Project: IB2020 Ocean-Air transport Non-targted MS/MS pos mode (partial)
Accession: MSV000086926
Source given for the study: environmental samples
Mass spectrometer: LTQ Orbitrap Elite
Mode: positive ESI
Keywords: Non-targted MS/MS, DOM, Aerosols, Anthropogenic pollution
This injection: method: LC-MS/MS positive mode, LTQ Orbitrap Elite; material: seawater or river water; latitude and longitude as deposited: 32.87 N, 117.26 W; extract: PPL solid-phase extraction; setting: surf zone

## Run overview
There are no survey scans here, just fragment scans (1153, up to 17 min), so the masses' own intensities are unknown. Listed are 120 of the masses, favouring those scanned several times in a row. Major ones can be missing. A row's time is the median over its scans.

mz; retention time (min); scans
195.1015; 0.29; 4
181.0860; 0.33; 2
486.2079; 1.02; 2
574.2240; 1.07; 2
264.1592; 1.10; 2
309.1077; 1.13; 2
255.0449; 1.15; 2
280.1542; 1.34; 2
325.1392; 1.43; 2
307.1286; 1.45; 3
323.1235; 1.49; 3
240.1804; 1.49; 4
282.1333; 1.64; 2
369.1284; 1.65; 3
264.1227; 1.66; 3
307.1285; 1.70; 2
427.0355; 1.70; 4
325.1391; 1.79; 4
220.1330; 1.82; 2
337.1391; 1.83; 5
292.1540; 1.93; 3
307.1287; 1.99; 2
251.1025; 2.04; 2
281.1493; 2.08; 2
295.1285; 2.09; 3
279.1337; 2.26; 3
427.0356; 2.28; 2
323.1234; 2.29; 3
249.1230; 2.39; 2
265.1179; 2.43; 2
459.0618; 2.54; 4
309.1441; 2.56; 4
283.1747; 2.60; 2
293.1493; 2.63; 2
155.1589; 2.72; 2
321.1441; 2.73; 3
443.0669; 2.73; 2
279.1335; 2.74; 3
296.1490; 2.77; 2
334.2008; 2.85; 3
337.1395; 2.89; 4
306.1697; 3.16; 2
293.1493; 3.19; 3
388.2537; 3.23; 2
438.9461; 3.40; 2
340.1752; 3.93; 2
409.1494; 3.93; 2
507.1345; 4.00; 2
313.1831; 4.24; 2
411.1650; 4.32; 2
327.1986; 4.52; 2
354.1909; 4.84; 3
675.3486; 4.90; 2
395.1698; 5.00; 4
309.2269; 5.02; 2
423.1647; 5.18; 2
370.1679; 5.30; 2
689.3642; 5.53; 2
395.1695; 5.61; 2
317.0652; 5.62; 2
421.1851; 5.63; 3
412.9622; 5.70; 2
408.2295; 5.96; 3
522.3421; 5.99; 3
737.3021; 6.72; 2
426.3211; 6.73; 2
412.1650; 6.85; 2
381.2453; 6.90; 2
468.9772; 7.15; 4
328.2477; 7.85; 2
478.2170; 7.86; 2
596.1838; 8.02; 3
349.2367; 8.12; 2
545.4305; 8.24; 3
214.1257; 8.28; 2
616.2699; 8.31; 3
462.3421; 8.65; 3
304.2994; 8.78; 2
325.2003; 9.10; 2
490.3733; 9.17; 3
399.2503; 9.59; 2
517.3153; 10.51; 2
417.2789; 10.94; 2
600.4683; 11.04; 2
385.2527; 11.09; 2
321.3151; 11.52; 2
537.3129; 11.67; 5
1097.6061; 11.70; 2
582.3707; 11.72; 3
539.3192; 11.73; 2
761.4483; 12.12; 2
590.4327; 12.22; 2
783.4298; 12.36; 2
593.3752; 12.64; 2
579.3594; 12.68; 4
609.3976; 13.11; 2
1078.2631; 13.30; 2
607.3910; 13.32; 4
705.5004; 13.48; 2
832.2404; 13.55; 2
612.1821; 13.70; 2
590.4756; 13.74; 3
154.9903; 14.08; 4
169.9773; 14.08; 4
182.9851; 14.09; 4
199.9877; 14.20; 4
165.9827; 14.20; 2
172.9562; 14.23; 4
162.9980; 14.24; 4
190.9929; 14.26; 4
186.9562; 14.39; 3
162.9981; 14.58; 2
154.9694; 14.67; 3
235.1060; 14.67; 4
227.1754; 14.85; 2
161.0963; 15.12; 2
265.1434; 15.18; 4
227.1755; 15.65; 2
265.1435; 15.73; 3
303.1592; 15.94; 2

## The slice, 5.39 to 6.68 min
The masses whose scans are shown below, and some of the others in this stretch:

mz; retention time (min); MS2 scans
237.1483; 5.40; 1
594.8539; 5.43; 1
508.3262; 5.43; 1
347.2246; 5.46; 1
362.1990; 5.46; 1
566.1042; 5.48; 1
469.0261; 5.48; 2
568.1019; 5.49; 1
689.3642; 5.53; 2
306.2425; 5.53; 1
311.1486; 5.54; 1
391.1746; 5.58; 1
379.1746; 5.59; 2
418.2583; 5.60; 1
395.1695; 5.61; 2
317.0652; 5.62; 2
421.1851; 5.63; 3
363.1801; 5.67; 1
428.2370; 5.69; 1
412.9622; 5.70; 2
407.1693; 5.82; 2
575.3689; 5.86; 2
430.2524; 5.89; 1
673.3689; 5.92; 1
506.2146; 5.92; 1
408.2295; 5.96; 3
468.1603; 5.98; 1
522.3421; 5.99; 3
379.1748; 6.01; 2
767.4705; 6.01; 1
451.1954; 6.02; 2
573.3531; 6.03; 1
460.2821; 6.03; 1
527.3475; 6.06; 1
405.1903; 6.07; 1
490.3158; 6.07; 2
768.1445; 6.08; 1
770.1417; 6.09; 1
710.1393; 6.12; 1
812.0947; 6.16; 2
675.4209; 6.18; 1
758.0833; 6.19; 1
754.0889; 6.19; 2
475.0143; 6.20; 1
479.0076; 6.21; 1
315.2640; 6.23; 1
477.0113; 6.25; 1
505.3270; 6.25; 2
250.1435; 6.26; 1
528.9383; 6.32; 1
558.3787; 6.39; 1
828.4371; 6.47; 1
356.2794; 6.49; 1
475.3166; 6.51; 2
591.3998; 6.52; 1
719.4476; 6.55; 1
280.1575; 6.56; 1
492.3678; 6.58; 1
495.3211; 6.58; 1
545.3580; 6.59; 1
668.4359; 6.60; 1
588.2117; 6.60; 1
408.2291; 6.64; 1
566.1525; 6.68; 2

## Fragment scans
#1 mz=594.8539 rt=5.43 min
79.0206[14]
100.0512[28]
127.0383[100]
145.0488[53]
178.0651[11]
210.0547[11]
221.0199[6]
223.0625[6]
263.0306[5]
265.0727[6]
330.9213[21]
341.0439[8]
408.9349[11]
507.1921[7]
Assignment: Low-mass fragments fit 145.0488 C6H9O4+, 127.0383 C6H7O3+.

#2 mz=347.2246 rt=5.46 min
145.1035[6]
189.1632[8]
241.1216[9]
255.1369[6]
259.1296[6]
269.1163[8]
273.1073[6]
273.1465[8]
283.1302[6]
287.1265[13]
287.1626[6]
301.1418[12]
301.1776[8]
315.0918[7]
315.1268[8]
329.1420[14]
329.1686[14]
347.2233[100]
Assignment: Not annotated.

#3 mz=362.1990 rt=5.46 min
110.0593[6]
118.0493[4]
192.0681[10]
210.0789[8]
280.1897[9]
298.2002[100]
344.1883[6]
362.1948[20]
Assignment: Ion formula probably C17H32NO5S+. This scan alone may not settle the call.
Peaks: 362.1948 C17H32NO5S+ (precursor); 344.1883 C17H30NO4S+ loss of H2O; 298.2002 C16H28NO4+ loss of CH4OS; 280.1897 C16H26NO3+; 210.0789 C7H16NO4S+; 192.0681 C7H14NO3S+; 118.0493 C4H8NO3+; 110.0593 C6H8NO+

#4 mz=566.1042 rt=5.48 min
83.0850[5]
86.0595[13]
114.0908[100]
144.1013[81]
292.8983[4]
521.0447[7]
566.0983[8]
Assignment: Low-mass fragments fit 144.1013 C7H14NO2+, 114.0908 C6H12NO+, 86.0595 C4H8NO+, 83.0850 C6H11+.

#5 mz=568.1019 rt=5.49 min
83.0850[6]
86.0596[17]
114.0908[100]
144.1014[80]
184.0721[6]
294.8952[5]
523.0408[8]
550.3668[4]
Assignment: Low-mass fragments fit 144.1014 C7H14NO2+, 114.0908 C6H12NO+, 86.0596 C4H8NO+, 83.0850 C6H11+.

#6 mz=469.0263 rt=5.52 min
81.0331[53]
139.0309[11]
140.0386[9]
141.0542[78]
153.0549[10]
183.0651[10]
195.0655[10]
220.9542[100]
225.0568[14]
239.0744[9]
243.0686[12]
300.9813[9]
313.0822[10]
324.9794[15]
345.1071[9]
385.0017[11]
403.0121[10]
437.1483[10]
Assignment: Low-mass fragments fit 141.0542 C7H9O3+, 81.0331 C5H5O+.

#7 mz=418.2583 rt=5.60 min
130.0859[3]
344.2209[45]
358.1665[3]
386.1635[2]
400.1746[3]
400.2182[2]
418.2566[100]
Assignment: Likely formula C24H35NO5 ([M+H]+, ion C24H36NO5+).
Peaks: 418.2566 C24H36NO5+ (precursor); 344.2209 C21H30NO3+ loss of C3H6O2; 130.0859 C6H12NO2+

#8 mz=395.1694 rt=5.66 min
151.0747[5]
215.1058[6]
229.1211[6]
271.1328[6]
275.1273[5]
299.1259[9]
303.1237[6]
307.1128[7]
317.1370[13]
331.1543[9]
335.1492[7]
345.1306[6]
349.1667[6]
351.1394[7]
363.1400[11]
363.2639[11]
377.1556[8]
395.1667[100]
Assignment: The ion is C20H27O8+.
Peaks: 395.1667 C20H27O8+ (precursor); 317.1370 C18H21O5+ loss of C2H6O3; 299.1259 C18H19O4+; 275.1273 C16H19O4+; 229.1211 C15H17O2+; 215.1058 C14H15O2+; 151.0747 C9H11O2+

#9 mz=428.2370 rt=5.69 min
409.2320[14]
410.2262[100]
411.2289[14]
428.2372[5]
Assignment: Mass differences fit H2O to 410.2262. Candidate ion formulas, none certain: C20H34N3O7+, score 0.20.

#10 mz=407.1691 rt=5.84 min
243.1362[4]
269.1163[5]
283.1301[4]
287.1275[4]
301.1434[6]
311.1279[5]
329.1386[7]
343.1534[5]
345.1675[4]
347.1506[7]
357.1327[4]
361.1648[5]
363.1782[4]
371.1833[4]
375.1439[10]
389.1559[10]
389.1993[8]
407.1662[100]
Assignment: Likely formula C21H26O8 ([M+H]+, ion C21H27O8+).

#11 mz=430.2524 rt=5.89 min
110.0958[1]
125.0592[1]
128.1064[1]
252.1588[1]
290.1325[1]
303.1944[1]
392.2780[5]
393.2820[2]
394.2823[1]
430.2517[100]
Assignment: Low-mass fragments fit 128.1064 C7H14NO+, 125.0592 C7H9O2+, 110.0958 C7H12N+.

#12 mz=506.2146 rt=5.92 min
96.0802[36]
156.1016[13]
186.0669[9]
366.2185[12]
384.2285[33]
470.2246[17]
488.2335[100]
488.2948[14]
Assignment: Low-mass fragments fit 156.1016 C8H14NO2+, 96.0802 C6H10N+.

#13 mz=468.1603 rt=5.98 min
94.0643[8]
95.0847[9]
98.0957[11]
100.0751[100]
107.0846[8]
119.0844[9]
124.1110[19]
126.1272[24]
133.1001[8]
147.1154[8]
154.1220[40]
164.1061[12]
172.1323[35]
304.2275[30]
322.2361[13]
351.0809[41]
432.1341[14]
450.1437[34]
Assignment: Low-mass fragments fit 172.1323 C9H18NO2+, 164.1061 C10H14NO+, 154.1220 C9H16NO+, 133.1001 C10H13+, 126.1272 C8H16N+, 124.1110 C8H14N+, 107.0846 C8H11+, 100.0751 C5H10NO+, 98.0957 C6H12N+, 95.0847 C7H11+, 94.0643 C6H8N+. Candidate ion formulas, none certain: C20H26N3O10+, score 0.29.

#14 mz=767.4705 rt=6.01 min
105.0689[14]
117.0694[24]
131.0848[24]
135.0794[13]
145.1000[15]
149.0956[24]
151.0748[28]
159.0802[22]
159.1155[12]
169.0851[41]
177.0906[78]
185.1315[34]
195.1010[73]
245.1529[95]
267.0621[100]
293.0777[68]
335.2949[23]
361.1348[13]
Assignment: Low-mass fragments fit 151.0748 C9H11O2+, 149.0956 C10H13O+, 145.1000 C11H13+, 131.0848 C10H11+, 117.0694 C9H9+, 105.0689 C8H9+.

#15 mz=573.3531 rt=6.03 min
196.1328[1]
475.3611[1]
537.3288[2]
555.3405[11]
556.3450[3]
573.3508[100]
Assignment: The ion is C32H49N2O7+.
Peaks: 573.3508 C32H49N2O7+ (precursor); 555.3405 C32H47N2O6+ loss of H2O; 537.3288 C32H45N2O5+ loss of 2 H2O; 196.1328 C11H18NO2+

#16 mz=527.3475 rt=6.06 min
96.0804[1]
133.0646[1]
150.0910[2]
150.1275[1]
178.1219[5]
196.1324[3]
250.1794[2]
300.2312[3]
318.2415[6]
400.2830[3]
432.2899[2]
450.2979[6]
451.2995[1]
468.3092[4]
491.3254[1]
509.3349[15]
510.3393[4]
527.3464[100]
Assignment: The ion is C31H47N2O5+.
Peaks: 527.3464 C31H47N2O5+ (precursor); 509.3349 C31H45N2O4+ loss of H2O; 491.3254 C31H43N2O3+ loss of 2 H2O; 468.3092 C29H42NO4+ loss of C2H5NO; 450.2979 C29H40NO3+ loss of C2H7NO2; 400.2830 C25H38NO3+; 318.2415 C20H32NO2+; 300.2312 C20H30NO+; 250.1794 C15H24NO2+; 196.1324 C11H18NO2+; 178.1219 C11H16NO+; 150.1275 C10H16N+; 150.0910 C9H12NO+; 133.0646 C9H9O+; 96.0804 C6H10N+

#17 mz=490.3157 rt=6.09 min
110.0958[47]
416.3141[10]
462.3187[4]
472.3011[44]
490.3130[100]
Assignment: The ion is C28H44NO6+.
Chance of each structure for C28H43NO6 [M+H]+: Borrelidin, CC1CC(C)CC(C)C(O)C(C#N)=CC=CCC(C2CCCC2C(=O)O)OC(=O)CC(O)C(C)C1, p=14%; none of these, p=86%
Peaks: 490.3130 C28H44NO6+ (precursor); 462.3187 C27H44NO5+ loss of CO; 416.3141 C26H42NO3+ loss of C2H2O3; 110.0958 C7H12N+

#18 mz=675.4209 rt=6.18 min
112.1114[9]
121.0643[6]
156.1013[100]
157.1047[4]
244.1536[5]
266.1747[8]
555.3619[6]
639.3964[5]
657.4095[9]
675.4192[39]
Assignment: Best formula C37H58N2O9 as [M+H]+; not identified further.
Peaks: 675.4192 C37H59N2O9+ (precursor); 657.4095 C37H57N2O8+ loss of H2O; 639.3964 C37H55N2O7+ loss of 2 H2O; 555.3619 C29H51N2O8+; 266.1747 C15H24NO3+; 244.1536 C12H22NO4+; 156.1013 C8H14NO2+; 121.0643 C8H9O+; 112.1114 C7H14N+

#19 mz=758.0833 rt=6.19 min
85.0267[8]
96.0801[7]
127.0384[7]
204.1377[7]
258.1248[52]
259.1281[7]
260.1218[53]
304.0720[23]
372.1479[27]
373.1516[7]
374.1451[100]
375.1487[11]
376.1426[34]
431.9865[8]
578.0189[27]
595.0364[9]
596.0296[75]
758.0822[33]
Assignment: Mass differences fit C6H10O5 to 596.0296, C6H12O6 to 578.0189. Low-mass fragments fit 127.0384 C6H7O3+, 96.0801 C6H10N+.

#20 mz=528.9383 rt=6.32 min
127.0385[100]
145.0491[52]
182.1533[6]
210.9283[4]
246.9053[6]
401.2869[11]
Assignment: Low-mass fragments fit 145.0491 C6H9O4+, 127.0385 C6H7O3+.

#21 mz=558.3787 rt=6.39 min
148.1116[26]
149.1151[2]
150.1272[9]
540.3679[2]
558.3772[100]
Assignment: Ion formula probably C33H52NO6+. Another ion of the same compound would help confirm this.
Peaks: 558.3772 C33H52NO6+ (precursor); 540.3679 C33H50NO5+ loss of H2O; 150.1272 C10H16N+; 148.1116 C10H14N+

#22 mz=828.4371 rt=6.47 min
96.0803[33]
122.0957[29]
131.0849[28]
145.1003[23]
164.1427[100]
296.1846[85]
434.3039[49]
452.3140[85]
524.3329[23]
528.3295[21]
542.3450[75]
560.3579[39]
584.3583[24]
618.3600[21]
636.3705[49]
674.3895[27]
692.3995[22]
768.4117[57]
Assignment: Ion formula probably C41H66NO16+.
Peaks: 768.4117 C39H62NO14+ loss of C2H4O2; 692.3995 C37H58NO11+; 674.3895 C37H56NO10+; 636.3705 C34H54NO10+; 618.3600 C34H52NO9+; 560.3579 C32H50NO7+; 542.3450 C32H48NO6+; 528.3295 C31H46NO6+; 524.3329 C29H48O8+•; 452.3140 C29H42NO3+; 434.3039 C29H40NO2+; 296.1846 C16H26NO4+; 164.1427 C11H18N+; 145.1003 C11H13+; 131.0849 C10H11+

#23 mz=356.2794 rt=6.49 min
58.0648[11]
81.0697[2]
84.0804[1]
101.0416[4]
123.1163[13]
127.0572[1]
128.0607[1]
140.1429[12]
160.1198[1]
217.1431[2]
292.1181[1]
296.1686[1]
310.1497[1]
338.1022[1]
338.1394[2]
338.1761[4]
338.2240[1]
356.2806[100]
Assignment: Low-mass fragments fit 140.1429 C9H18N+, 123.1163 C9H15+, 84.0804 C5H10N+, 81.0697 C6H9+, 58.0648 C3H8N+. Candidate ion formulas, none certain: C20H38NO4+, score 0.44.

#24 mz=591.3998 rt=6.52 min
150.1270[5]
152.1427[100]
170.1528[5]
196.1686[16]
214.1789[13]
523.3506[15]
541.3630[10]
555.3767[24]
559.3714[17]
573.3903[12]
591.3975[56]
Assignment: Ion formula probably C33H55N2O7+.
Peaks: 591.3975 C33H55N2O7+ (precursor); 559.3714 C32H51N2O6+ loss of CH4O; 555.3767 C33H51N2O5+ loss of 2 H2O; 541.3630 C32H49N2O5+; 523.3506 C32H47N2O4+; 214.1789 C12H24NO2+; 196.1686 C12H22NO+; 170.1528 C10H20NO+; 152.1427 C10H18N+; 150.1270 C10H16N+

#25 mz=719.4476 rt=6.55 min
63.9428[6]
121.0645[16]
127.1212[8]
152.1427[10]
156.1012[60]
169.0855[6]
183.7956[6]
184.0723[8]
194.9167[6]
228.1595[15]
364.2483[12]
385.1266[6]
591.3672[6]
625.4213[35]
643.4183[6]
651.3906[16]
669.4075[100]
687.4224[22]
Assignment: Low-mass fragments fit 169.0855 C9H13O3+, 156.1012 C8H14NO2+, 152.1427 C10H18N+, 121.0645 C8H9O+.

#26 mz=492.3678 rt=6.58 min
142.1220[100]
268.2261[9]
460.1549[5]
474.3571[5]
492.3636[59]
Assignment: The ion is C29H50NO5+.
Peaks: 492.3636 C29H50NO5+ (precursor); 474.3571 C29H48NO4+ loss of H2O; 268.2261 C16H30NO2+; 142.1220 C8H16NO+

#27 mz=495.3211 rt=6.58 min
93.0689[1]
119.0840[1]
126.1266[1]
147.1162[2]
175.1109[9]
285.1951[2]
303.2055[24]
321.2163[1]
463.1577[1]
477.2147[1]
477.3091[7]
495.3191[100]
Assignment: The ion is C30H43N2O4+.
Peaks: 495.3191 C30H43N2O4+ (precursor); 477.3091 C30H41N2O3+ loss of H2O; 321.2163 C18H29N2O3+; 303.2055 C18H27N2O2+; 285.1951 C18H25N2O+; 175.1109 C12H15O+; 147.1162 C11H15+; 126.1266 C8H16N+; 93.0689 C7H9+

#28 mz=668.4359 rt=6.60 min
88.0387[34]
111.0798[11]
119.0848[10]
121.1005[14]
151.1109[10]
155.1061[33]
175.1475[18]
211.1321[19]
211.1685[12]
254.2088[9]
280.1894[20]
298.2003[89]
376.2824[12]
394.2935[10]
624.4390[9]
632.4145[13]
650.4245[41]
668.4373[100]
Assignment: The ion is C36H62NO10+.
Peaks: 668.4373 C36H62NO10+ (precursor); 650.4245 C36H60NO9+ loss of H2O; 632.4145 C36H58NO8+ loss of 2 H2O; 394.2935 C23H40NO4+; 376.2824 C23H38NO3+; 298.2003 C16H28NO4+; 280.1894 C16H26NO3+; 211.1685 C13H23O2+; 211.1321 C12H19O3+; 175.1475 C13H19+; 155.1061 C9H15O2+; 151.1109 C10H15O+; 121.1005 C9H13+; 119.0848 C9H11+; 111.0798 C7H11O+; 88.0387 C3H6NO2+

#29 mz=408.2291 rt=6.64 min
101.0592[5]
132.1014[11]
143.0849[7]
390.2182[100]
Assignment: Ion formula probably C23H35ClNO3+.
Chance of each structure for C23H34ClNO3 [M+H]+: CCCCCC(O)c1ccc(N2CCC(Cl)C2CC=CCCCC(=O)O)cc1, p=19%; Pinnarine, CC1=CCC2CCCC3(CCCC3C(C)C=CC(O)C=C(Cl)CCOC1=O)N2, p=11%; none of these, p=70%
Peaks: 390.2182 C23H33ClNO2+ loss of H2O; 143.0849 C11H11+; 132.1014 C6H14NO2+; 101.0592 C5H9O2+

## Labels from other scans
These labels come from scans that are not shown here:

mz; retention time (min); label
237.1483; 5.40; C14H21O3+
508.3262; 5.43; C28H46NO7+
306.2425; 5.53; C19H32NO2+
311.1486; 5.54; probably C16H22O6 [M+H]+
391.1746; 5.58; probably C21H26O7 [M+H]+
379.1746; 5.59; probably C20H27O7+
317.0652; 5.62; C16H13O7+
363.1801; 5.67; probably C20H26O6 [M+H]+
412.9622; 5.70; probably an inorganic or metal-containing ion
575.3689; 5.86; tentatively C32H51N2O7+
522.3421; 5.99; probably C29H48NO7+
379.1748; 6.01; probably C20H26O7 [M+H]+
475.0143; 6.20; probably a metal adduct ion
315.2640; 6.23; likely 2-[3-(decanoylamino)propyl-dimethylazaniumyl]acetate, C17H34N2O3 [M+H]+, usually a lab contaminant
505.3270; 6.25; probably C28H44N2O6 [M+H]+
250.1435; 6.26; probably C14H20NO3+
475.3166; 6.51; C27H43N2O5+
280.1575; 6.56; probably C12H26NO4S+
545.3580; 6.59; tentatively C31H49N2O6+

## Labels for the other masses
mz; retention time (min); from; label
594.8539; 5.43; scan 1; unknown
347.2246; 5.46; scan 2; unknown
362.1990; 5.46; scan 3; tentatively C17H32NO5S+
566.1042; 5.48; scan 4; unknown
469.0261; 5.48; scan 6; unknown
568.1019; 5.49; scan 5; unknown
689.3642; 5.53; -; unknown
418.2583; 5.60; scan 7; probably C24H35NO5 [M+H]+
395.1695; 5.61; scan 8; C20H27O8+
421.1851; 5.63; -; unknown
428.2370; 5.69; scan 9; unknown
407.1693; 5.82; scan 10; probably C21H26O8 [M+H]+
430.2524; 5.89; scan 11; unknown
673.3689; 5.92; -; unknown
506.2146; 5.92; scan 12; unknown
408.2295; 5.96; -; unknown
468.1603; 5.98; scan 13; unknown
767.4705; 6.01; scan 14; unknown
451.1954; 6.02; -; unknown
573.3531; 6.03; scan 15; C32H49N2O7+
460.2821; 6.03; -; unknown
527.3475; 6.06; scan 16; C31H47N2O5+
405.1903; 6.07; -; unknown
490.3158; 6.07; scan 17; C28H44NO6+
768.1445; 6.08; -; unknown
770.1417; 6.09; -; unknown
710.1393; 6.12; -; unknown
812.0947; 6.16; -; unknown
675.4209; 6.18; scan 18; probably C37H58N2O9 [M+H]+
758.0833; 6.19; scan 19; unknown
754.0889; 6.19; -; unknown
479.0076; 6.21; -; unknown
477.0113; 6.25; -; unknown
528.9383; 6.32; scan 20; unknown
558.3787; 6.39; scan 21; tentatively C33H52NO6+
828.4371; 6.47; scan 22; tentatively C41H66NO16+
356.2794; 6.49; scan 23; unknown
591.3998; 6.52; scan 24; tentatively C33H55N2O7+
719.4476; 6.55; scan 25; unknown
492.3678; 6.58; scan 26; C29H50NO5+
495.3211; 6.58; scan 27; C30H43N2O4+
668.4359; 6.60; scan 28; C36H62NO10+
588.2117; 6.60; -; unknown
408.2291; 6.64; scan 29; tentatively C23H35ClNO3+
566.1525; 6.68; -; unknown